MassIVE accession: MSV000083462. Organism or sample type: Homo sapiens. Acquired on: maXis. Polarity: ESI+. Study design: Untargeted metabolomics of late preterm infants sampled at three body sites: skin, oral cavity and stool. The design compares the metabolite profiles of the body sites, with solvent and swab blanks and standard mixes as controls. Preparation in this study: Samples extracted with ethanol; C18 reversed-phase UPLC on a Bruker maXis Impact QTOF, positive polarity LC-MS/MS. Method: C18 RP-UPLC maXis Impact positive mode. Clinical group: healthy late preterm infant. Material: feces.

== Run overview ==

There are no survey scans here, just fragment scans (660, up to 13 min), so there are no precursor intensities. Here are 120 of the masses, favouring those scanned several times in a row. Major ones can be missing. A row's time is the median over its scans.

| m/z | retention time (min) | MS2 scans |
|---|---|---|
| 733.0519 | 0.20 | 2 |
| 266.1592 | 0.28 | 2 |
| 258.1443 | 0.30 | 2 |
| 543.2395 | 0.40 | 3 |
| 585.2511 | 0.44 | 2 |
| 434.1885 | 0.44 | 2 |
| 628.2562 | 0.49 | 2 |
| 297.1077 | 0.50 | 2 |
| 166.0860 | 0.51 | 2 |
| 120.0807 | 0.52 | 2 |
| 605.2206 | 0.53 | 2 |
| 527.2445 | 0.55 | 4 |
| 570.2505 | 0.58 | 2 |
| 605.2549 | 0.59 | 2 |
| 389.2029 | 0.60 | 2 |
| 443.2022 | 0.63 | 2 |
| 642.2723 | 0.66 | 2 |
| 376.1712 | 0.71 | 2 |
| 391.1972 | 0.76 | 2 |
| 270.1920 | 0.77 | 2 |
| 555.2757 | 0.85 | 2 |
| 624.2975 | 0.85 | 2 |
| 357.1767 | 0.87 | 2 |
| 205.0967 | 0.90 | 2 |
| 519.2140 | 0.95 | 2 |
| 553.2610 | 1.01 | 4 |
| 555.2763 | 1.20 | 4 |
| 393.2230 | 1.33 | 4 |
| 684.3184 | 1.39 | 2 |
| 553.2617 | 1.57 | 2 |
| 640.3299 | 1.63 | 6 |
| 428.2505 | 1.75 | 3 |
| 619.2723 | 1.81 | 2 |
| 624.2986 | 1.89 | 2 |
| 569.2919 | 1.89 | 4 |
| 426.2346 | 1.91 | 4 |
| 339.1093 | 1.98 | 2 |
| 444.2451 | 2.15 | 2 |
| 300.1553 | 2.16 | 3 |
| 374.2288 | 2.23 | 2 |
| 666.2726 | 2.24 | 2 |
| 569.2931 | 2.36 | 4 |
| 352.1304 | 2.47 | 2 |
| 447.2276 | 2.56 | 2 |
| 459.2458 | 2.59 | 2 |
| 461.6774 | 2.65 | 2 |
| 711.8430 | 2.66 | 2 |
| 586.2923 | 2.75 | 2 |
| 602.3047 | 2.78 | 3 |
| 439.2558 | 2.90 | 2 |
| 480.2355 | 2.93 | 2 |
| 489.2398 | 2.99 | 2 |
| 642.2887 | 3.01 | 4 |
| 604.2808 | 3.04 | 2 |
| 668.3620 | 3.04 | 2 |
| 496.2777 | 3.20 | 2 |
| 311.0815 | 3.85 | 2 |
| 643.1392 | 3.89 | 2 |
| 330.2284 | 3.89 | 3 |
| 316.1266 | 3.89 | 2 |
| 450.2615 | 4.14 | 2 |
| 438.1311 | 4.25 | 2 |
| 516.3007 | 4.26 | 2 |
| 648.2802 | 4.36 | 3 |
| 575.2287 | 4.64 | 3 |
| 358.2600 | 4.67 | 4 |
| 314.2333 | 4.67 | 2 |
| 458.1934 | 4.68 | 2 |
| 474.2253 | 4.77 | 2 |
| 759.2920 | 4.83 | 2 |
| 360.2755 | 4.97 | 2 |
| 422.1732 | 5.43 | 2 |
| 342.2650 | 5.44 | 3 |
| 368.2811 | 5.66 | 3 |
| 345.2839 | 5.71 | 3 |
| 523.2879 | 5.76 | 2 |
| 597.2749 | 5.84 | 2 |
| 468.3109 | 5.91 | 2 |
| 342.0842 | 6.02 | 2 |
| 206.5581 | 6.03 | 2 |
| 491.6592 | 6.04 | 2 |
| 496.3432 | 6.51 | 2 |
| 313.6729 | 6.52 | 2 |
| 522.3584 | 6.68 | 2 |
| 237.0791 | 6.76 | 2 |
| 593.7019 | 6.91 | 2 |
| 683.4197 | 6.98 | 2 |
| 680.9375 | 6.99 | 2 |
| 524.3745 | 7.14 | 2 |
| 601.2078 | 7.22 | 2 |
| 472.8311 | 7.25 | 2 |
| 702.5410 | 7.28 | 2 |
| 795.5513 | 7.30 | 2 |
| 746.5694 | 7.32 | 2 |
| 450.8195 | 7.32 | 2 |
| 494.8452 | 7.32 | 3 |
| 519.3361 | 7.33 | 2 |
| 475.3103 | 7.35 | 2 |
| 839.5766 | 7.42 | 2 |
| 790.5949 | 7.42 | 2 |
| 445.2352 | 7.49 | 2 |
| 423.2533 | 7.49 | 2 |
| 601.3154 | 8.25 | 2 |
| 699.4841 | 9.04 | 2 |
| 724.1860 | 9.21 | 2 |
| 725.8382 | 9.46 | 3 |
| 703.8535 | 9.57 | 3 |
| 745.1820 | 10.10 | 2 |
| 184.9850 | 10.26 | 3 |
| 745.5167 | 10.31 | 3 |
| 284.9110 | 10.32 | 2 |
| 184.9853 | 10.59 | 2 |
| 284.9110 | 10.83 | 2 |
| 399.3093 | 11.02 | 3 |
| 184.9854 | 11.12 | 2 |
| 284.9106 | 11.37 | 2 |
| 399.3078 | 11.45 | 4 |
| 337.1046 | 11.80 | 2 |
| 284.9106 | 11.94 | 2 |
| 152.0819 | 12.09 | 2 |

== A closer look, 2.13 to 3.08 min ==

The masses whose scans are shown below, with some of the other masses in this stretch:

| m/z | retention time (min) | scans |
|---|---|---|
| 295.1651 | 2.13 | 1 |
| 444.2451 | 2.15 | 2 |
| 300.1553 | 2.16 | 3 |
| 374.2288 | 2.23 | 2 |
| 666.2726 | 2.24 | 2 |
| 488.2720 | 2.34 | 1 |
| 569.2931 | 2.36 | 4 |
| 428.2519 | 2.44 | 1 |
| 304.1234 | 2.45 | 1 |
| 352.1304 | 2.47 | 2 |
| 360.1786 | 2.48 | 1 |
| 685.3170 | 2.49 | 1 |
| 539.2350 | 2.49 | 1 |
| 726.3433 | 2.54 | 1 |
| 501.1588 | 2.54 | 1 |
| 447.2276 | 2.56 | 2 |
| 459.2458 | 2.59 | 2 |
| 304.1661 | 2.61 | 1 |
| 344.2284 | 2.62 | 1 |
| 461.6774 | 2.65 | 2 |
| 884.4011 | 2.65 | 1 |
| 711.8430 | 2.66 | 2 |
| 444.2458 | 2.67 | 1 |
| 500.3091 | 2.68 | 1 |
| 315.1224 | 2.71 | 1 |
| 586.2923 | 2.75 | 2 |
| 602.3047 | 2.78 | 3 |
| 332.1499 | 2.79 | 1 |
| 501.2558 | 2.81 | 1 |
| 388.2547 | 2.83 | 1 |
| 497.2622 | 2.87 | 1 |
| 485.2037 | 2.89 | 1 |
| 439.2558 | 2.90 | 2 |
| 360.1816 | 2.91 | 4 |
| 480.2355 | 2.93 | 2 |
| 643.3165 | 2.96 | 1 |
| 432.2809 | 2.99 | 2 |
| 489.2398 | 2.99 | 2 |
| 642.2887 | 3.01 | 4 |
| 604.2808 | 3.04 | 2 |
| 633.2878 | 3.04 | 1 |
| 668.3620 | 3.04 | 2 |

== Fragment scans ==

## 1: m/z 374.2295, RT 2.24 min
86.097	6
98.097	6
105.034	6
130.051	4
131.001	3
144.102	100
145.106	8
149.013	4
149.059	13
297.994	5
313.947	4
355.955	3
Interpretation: Best ion formula, uncertain: C17H32N3O6+.
Fragment ions: m/z 144.102 C7H14NO2+; m/z 105.034 C7H5O+; m/z 98.097 C6H12N+; m/z 86.097 C5H12N+

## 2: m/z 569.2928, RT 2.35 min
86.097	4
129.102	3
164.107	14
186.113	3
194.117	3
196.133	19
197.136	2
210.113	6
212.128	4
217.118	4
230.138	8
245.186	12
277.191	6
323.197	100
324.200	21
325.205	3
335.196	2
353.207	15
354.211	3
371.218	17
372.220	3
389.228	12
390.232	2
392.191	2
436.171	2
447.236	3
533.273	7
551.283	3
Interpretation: Losses from the precursor: C6H12O6 to 389.228, C12H20O10 to 245.186. Tentative formulas, best first: C24H45N2O13+ 0.24. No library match.

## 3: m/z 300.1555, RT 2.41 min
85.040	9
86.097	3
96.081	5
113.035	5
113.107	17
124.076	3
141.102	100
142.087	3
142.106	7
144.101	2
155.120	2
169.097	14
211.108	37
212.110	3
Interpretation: Ion C13H22N3O5+, likely [M+H]+ of C13H21N3O5; structure open. Likely class: Carboxylic acids and derivatives.
Fragment ions: m/z 211.108 C10H15N2O3+ (loss of C3H7NO2); m/z 169.097 C8H13N2O2+ (loss of C5H9NO3); m/z 141.102 C7H13N2O+ (loss of C6H9NO4); m/z 113.107 C6H13N2+ (loss of C7H9NO5); m/z 113.035 C4H5N2O2+ (loss of C9H17NO3); m/z 96.081 C6H10N+; m/z 85.040 C3H5N2O+

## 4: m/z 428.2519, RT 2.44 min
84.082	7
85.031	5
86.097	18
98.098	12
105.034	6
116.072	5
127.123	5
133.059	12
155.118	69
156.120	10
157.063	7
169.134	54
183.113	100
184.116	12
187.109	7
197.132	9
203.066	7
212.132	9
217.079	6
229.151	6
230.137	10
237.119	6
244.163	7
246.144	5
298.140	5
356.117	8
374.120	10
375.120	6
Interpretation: Ion C19H34N5O6+, likely [M+H]+ of C19H33N5O6; structure open. Likely class: Carboxylic acids and derivatives.
Fragment ions: m/z 298.140 C13H20N3O5+ (loss of C6H14N2O); m/z 246.144 C10H20N3O4+ (loss of C9H14N2O2); m/z 244.163 C11H22N3O3+ (loss of C8H12N2O3); m/z 237.119 C7H17N4O5+ (loss of C12H17NO); m/z 230.137 C11H20NO4+ (loss of C8H14N4O2); m/z 217.079 C15H9N2+; m/z 203.066 C7H11N2O5+; m/z 197.132 C15H17+; m/z 187.109 C8H15N2O3+; m/z 183.113 C9H15N2O2+; m/z 169.134 C9H17N2O+; m/z 157.063 C6H9N2O3+; m/z 155.118 C8H15N2O+; m/z 127.123 C7H15N2+; m/z 116.072 C5H10NO2+; m/z 105.034 C7H5O+; m/z 98.098 C6H12N+; m/z 86.097 C5H12N+; m/z 84.082 C5H10N+

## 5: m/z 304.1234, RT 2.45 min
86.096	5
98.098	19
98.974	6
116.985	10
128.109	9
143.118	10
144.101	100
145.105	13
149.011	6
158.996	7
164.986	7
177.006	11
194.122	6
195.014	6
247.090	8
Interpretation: Low-mass fragments fit 98.098 C6H12N+, 86.096 C5H12N+. No confident formula. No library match.

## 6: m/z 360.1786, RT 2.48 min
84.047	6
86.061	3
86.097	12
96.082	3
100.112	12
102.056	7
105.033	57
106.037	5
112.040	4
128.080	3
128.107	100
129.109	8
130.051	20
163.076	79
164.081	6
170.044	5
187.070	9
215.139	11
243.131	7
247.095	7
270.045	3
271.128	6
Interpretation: Best ion formula, uncertain: C20H26NO5+. A better scan would help confirm this.
Fragment ions: m/z 247.095 C14H15O4+ (loss of C6H11NO); m/z 170.044 C7H8NO4+ (loss of C13H18O); m/z 163.076 C10H11O2+ (loss of C10H15NO3); m/z 130.051 C5H8NO3+; m/z 128.107 C7H14NO+; m/z 112.040 C5H6NO2+; m/z 105.033 C7H5O+; m/z 102.056 C4H8NO2+; m/z 100.112 C6H14N+; m/z 86.097 C5H12N+
Candidates for C20H22O5 [M+NH4]+, with the chance of each: Di(propylene glycol) dibenzoate, CC(COCC(C)OC(=O)c1ccccc1)OC(=O)c1ccccc1, p=9%; 2-(2-benzoyloxypropoxy)propyl benzoate, CC(COC(=O)c1ccccc1)OCC(C)OC(=O)c1ccccc1, p=3%; 3-(2-benzoyloxypropoxy)propyl benzoate, CC(COCCCOC(=O)c1ccccc1)OC(=O)c1ccccc1, p=3%; none of these, p=85%

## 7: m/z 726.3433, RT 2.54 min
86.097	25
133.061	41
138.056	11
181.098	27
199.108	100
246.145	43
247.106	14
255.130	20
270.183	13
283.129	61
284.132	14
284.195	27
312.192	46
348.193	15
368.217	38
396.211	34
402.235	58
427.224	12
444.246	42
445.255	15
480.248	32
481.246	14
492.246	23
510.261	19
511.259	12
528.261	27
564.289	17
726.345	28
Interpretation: Best ion formula, uncertain: C29H52N5O16+.
Fragment ions: m/z 726.345 C29H52N5O16+ (precursor); m/z 564.289 C23H42N5O11+ (loss of C6H10O5); m/z 427.224 C19H31N4O7+; m/z 283.129 C13H19N2O5+; m/z 255.130 C7H19N4O6+; m/z 246.145 C10H20N3O4+; m/z 199.108 C9H15N2O3+; m/z 181.098 C9H13N2O2+; m/z 138.056 C7H8NO2+; m/z 133.061 C4H9N2O3+; m/z 86.097 C5H12N+

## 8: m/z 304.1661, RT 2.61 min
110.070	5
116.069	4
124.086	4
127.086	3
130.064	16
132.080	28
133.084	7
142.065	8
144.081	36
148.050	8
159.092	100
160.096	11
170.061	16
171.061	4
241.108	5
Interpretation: Likely tryptophylvaline, CC(C)C(NC(=O)C(N)Cc1c[nH]c2ccccc12)C(=O)O or a close isomer (C16H21N3O3, [M+H]+).
Fragment ions: m/z 170.061 C11H8NO+ (loss of C5H14N2O2); m/z 159.092 C10H11N2+ (loss of C6H11NO3); m/z 148.050 C7H6N3O+ (loss of C9H16O2); m/z 144.081 C10H10N+ (loss of C6H12N2O3); m/z 142.065 C10H8N+ (loss of C6H14N2O3); m/z 132.080 C9H10N+ (loss of C7H12N2O3); m/z 124.086 C6H10N3+ (loss of C10H12O3); m/z 110.070 C5H8N3+ (loss of C11H14O3)

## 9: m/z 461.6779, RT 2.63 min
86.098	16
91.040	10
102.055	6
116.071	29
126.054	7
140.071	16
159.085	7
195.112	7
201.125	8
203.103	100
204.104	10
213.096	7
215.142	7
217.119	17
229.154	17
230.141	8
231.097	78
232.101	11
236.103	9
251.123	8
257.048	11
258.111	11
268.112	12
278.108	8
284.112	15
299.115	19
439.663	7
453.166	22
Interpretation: Low-mass fragments fit 116.071 C5H10NO2+, 102.055 C4H8NO2+, 86.098 C5H12N+. Often a marker: 86.098 (leucine or isoleucine immonium); isomers are possible. No confident formula. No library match.

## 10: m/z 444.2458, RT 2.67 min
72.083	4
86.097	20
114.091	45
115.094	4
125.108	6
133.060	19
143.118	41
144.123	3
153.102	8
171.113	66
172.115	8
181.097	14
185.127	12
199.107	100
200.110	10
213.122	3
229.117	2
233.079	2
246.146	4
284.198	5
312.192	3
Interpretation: Ion C19H34N5O7+, likely [M+H]+ of C19H33N5O7; structure open.
Fragment ions: m/z 284.198 C14H26N3O3+ (loss of C5H8N2O4); m/z 246.146 C10H20N3O4+ (loss of C9H14N2O3); m/z 199.107 C9H15N2O3+; m/z 181.097 C9H13N2O2+; m/z 171.113 C8H15N2O2+; m/z 153.102 C8H13N2O+; m/z 143.118 C7H15N2O+; m/z 133.060 C4H9N2O3+; m/z 125.108 C7H13N2+; m/z 114.091 C6H12NO+; m/z 86.097 C5H12N+; m/z 72.083 C4H10N+

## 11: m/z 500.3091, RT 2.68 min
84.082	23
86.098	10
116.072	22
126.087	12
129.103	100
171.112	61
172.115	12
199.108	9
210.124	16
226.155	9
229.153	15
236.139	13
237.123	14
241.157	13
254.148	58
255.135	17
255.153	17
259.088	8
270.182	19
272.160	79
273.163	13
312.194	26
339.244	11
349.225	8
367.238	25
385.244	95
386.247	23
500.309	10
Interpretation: Low-mass fragments fit 116.072 C5H10NO2+, 86.098 C5H12N+, 84.082 C5H10N+. Often a marker: 84.082 (lysine or pipecolate immonium); isomers are possible. No confident formula. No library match.

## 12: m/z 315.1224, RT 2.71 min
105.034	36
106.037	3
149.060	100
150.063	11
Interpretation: Likely Diethylene glycol dibenzoate, O=C(OCCOCCOC(=O)c1ccccc1)c1ccccc1 (C18H18O5, [M+H]+). A better scan would help confirm this.
Fragment ions: m/z 149.060 C9H9O2+ (piece *CCOC(=O)c1ccccc1); m/z 105.034 C7H5O+ benzoyl
Candidates for C18H18O5 [M+H]+, with the chance of each: Diethylene glycol dibenzoate, O=C(OCCOCCOC(=O)c1ccccc1)c1ccccc1, p=81%; none of these, p=19%

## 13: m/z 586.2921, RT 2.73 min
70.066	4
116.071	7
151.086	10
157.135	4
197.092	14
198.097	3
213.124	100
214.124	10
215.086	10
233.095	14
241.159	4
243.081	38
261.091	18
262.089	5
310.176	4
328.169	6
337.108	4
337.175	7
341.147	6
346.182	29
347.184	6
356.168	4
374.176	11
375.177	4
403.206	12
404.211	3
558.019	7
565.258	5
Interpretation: Ion C26H44N5O8S+, likely [M+H]+ of C26H43N5O8S; structure open. A better scan would help confirm this.
Fragment ions: m/z 241.159 C17H21O+; m/z 214.124 C14H16NO+; m/z 213.124 C10H17N2O3+; m/z 197.092 C9H13N2O3+; m/z 151.086 C8H11N2O+; m/z 116.071 C5H10NO2+

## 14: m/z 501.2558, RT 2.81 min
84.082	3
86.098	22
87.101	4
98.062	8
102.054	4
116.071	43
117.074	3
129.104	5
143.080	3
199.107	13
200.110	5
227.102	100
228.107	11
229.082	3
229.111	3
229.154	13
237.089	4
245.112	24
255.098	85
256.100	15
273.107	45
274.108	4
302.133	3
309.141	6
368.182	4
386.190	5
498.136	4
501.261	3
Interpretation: Low-mass fragments fit 116.071 C5H10NO2+, 86.098 C5H12N+. Often a marker: 86.098 (leucine or isoleucine immonium); isomers are possible. No confident formula. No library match.

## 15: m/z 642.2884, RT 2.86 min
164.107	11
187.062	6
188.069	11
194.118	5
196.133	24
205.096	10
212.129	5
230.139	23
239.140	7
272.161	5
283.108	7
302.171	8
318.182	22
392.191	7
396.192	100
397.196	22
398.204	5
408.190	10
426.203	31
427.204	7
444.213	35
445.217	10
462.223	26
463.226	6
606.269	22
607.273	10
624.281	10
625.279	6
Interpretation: Best ion formula, uncertain: C29H44N3O13+.
Fragment ions: m/z 624.281 C29H42N3O12+ (loss of H2O); m/z 606.269 C29H40N3O11+ (loss of 2 H2O); m/z 462.223 C23H32N3O7+ (loss of C6H12O6); m/z 318.182 C17H24N3O3+; m/z 302.171 C13H24N3O5+; m/z 283.108 C16H15N2O3+; m/z 272.161 C12H22N3O4+; m/z 239.140 C12H19N2O3+; m/z 230.139 C11H20NO4+; m/z 212.129 C11H18NO3+; m/z 205.096 C11H13N2O2+; m/z 196.133 C11H18NO2+; m/z 194.118 C11H16NO2+; m/z 187.062 C8H11O5+; m/z 164.107 C10H14NO+

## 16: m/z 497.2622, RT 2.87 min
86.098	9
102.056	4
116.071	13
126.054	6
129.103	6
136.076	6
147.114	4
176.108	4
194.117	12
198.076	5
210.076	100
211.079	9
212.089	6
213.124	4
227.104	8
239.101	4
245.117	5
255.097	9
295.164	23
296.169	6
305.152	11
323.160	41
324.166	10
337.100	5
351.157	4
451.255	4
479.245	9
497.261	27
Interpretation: Best ion formula, uncertain: C23H37N4O8+. Another ion of the same compound would help confirm this.
Fragment ions: m/z 497.261 C23H37N4O8+ (precursor); m/z 451.255 C22H35N4O6+ (loss of CH2O2); m/z 324.166 C13H26NO8+ (loss of C10H11N3); m/z 245.117 C15H17O3+; m/z 227.104 C10H15N2O4+; m/z 212.089 C5H14N3O6+; m/z 210.076 C10H12NO4+; m/z 198.076 C9H12NO4+; m/z 194.117 C11H16NO2+; m/z 176.108 C11H14NO+; m/z 136.076 C8H10NO+; m/z 129.103 C6H13N2O+; m/z 116.071 C5H10NO2+; m/z 86.098 C5H12N+

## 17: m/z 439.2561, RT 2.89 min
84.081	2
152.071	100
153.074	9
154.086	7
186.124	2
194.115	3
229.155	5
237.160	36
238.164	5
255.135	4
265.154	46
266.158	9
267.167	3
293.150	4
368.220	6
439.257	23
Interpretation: Best ion formula, uncertain: C21H35N4O6+. Another ion of the same compound would help confirm this.
Fragment ions: m/z 439.257 C21H35N4O6+ (precursor); m/z 368.220 C18H30N3O5+ (loss of C3H5NO); m/z 237.160 C13H21N2O2+; m/z 229.155 C11H21N2O3+; m/z 154.086 C8H12NO2+; m/z 152.071 C8H10NO2+

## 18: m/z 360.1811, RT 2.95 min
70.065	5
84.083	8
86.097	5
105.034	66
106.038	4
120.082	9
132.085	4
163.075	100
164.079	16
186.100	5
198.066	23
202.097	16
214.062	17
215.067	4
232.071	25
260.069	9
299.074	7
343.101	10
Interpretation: Best ion formula, uncertain: C20H26NO5+. A better scan would help confirm this.
Fragment ions: m/z 163.075 C10H11O2+ (loss of C10H15NO3); m/z 120.082 C8H10N+; m/z 105.034 C7H5O+; m/z 86.097 C5H12N+; m/z 84.083 C5H10N+; m/z 70.065 C4H8N+

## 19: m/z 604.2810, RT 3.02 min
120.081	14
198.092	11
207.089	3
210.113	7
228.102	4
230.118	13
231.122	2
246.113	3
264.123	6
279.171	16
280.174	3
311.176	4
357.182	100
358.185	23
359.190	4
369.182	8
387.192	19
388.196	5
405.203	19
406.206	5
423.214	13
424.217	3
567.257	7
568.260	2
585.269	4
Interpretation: Tentative formulas, best first: C28H46NO11S+ 0.17. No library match.

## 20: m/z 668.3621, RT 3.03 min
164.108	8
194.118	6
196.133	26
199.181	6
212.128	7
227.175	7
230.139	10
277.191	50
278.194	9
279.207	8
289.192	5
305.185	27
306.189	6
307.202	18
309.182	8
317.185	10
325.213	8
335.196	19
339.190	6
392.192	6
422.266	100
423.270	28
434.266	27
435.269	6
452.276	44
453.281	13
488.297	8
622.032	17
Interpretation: Tentative formulas, best first: C34H55NO10P+ 0.51; C41H50NO7+ 0.30. The first would be C34H54NO10P as [M+H]+. Assuming C34H55NO10P+: assigned ions: 434.266 C21H41NO6P+, 325.213 C15H34O5P+, 307.202 C15H32O4P+, 289.192 C15H30O3P+, 279.207 C14H32O3P+, 277.191 C14H30O3P+, 230.139 C11H20NO4+, 212.128 C11H18NO3+, 196.133 C11H18NO2+, 194.118 C11H16NO2+, 164.108 C10H14NO+. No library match.

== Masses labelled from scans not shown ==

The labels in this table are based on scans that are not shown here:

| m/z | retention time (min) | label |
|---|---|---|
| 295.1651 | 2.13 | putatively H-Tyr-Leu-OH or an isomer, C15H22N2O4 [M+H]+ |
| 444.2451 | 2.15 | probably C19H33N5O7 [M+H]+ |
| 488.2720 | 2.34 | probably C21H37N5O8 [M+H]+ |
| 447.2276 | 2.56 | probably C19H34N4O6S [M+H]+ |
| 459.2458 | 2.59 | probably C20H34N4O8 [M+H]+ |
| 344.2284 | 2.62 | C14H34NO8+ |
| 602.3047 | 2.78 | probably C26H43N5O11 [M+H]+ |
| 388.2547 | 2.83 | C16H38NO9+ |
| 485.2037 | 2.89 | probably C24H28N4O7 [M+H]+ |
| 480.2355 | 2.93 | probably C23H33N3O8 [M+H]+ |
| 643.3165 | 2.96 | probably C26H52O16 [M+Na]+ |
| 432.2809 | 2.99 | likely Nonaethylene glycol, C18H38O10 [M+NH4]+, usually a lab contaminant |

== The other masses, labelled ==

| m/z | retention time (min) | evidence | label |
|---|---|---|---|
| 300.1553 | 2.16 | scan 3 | probably C13H21N3O5 [M+H]+ |
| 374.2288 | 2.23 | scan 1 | tentatively C17H32N3O6+ |
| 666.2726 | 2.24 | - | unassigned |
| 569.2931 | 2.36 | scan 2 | unassigned |
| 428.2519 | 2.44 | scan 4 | probably C19H33N5O6 [M+H]+ |
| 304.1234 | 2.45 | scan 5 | unassigned |
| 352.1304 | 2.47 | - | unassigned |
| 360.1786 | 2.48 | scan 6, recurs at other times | tentatively C20H26NO5+ (perhaps background, or a peak's tail) |
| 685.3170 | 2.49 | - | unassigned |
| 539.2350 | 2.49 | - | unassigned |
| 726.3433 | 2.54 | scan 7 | tentatively C29H52N5O16+ |
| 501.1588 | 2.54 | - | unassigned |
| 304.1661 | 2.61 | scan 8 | likely tryptophylvaline or an isomer, C16H21N3O3 [M+H]+ |
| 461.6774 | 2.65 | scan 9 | unassigned |
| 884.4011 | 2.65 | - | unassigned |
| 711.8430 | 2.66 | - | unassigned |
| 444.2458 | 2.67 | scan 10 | probably C19H33N5O7 [M+H]+ |
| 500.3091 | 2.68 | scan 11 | unassigned |
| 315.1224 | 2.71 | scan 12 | likely Diethylene glycol dibenzoate, C18H18O5 [M+H]+, usually a lab contaminant |
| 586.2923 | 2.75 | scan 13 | probably C26H43N5O8S [M+H]+ |
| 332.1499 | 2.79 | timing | probably [M+NH4]+ of the molecule that gives 315.1224 (likely Diethylene glycol dibenzoate), usually a lab contaminant |
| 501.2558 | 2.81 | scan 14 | unassigned |
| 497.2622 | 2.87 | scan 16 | tentatively C23H37N4O8+ |
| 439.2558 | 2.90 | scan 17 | tentatively C21H35N4O6+ |
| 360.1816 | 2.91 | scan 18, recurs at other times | tentatively C20H26NO5+ (perhaps background, or a peak's tail) |
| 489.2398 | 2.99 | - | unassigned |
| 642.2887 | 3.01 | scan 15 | tentatively C29H44N3O13+ |
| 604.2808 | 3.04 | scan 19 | unassigned |
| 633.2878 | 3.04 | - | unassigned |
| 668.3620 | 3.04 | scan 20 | unassigned |

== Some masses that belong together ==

- At 2.71 min, 2 masses probably come from one molecule, likely Diethylene glycol dibenzoate (C18H18O5), usually a lab contaminant: 315.1224 [M+H]+ and 332.1499 [M+NH4]+.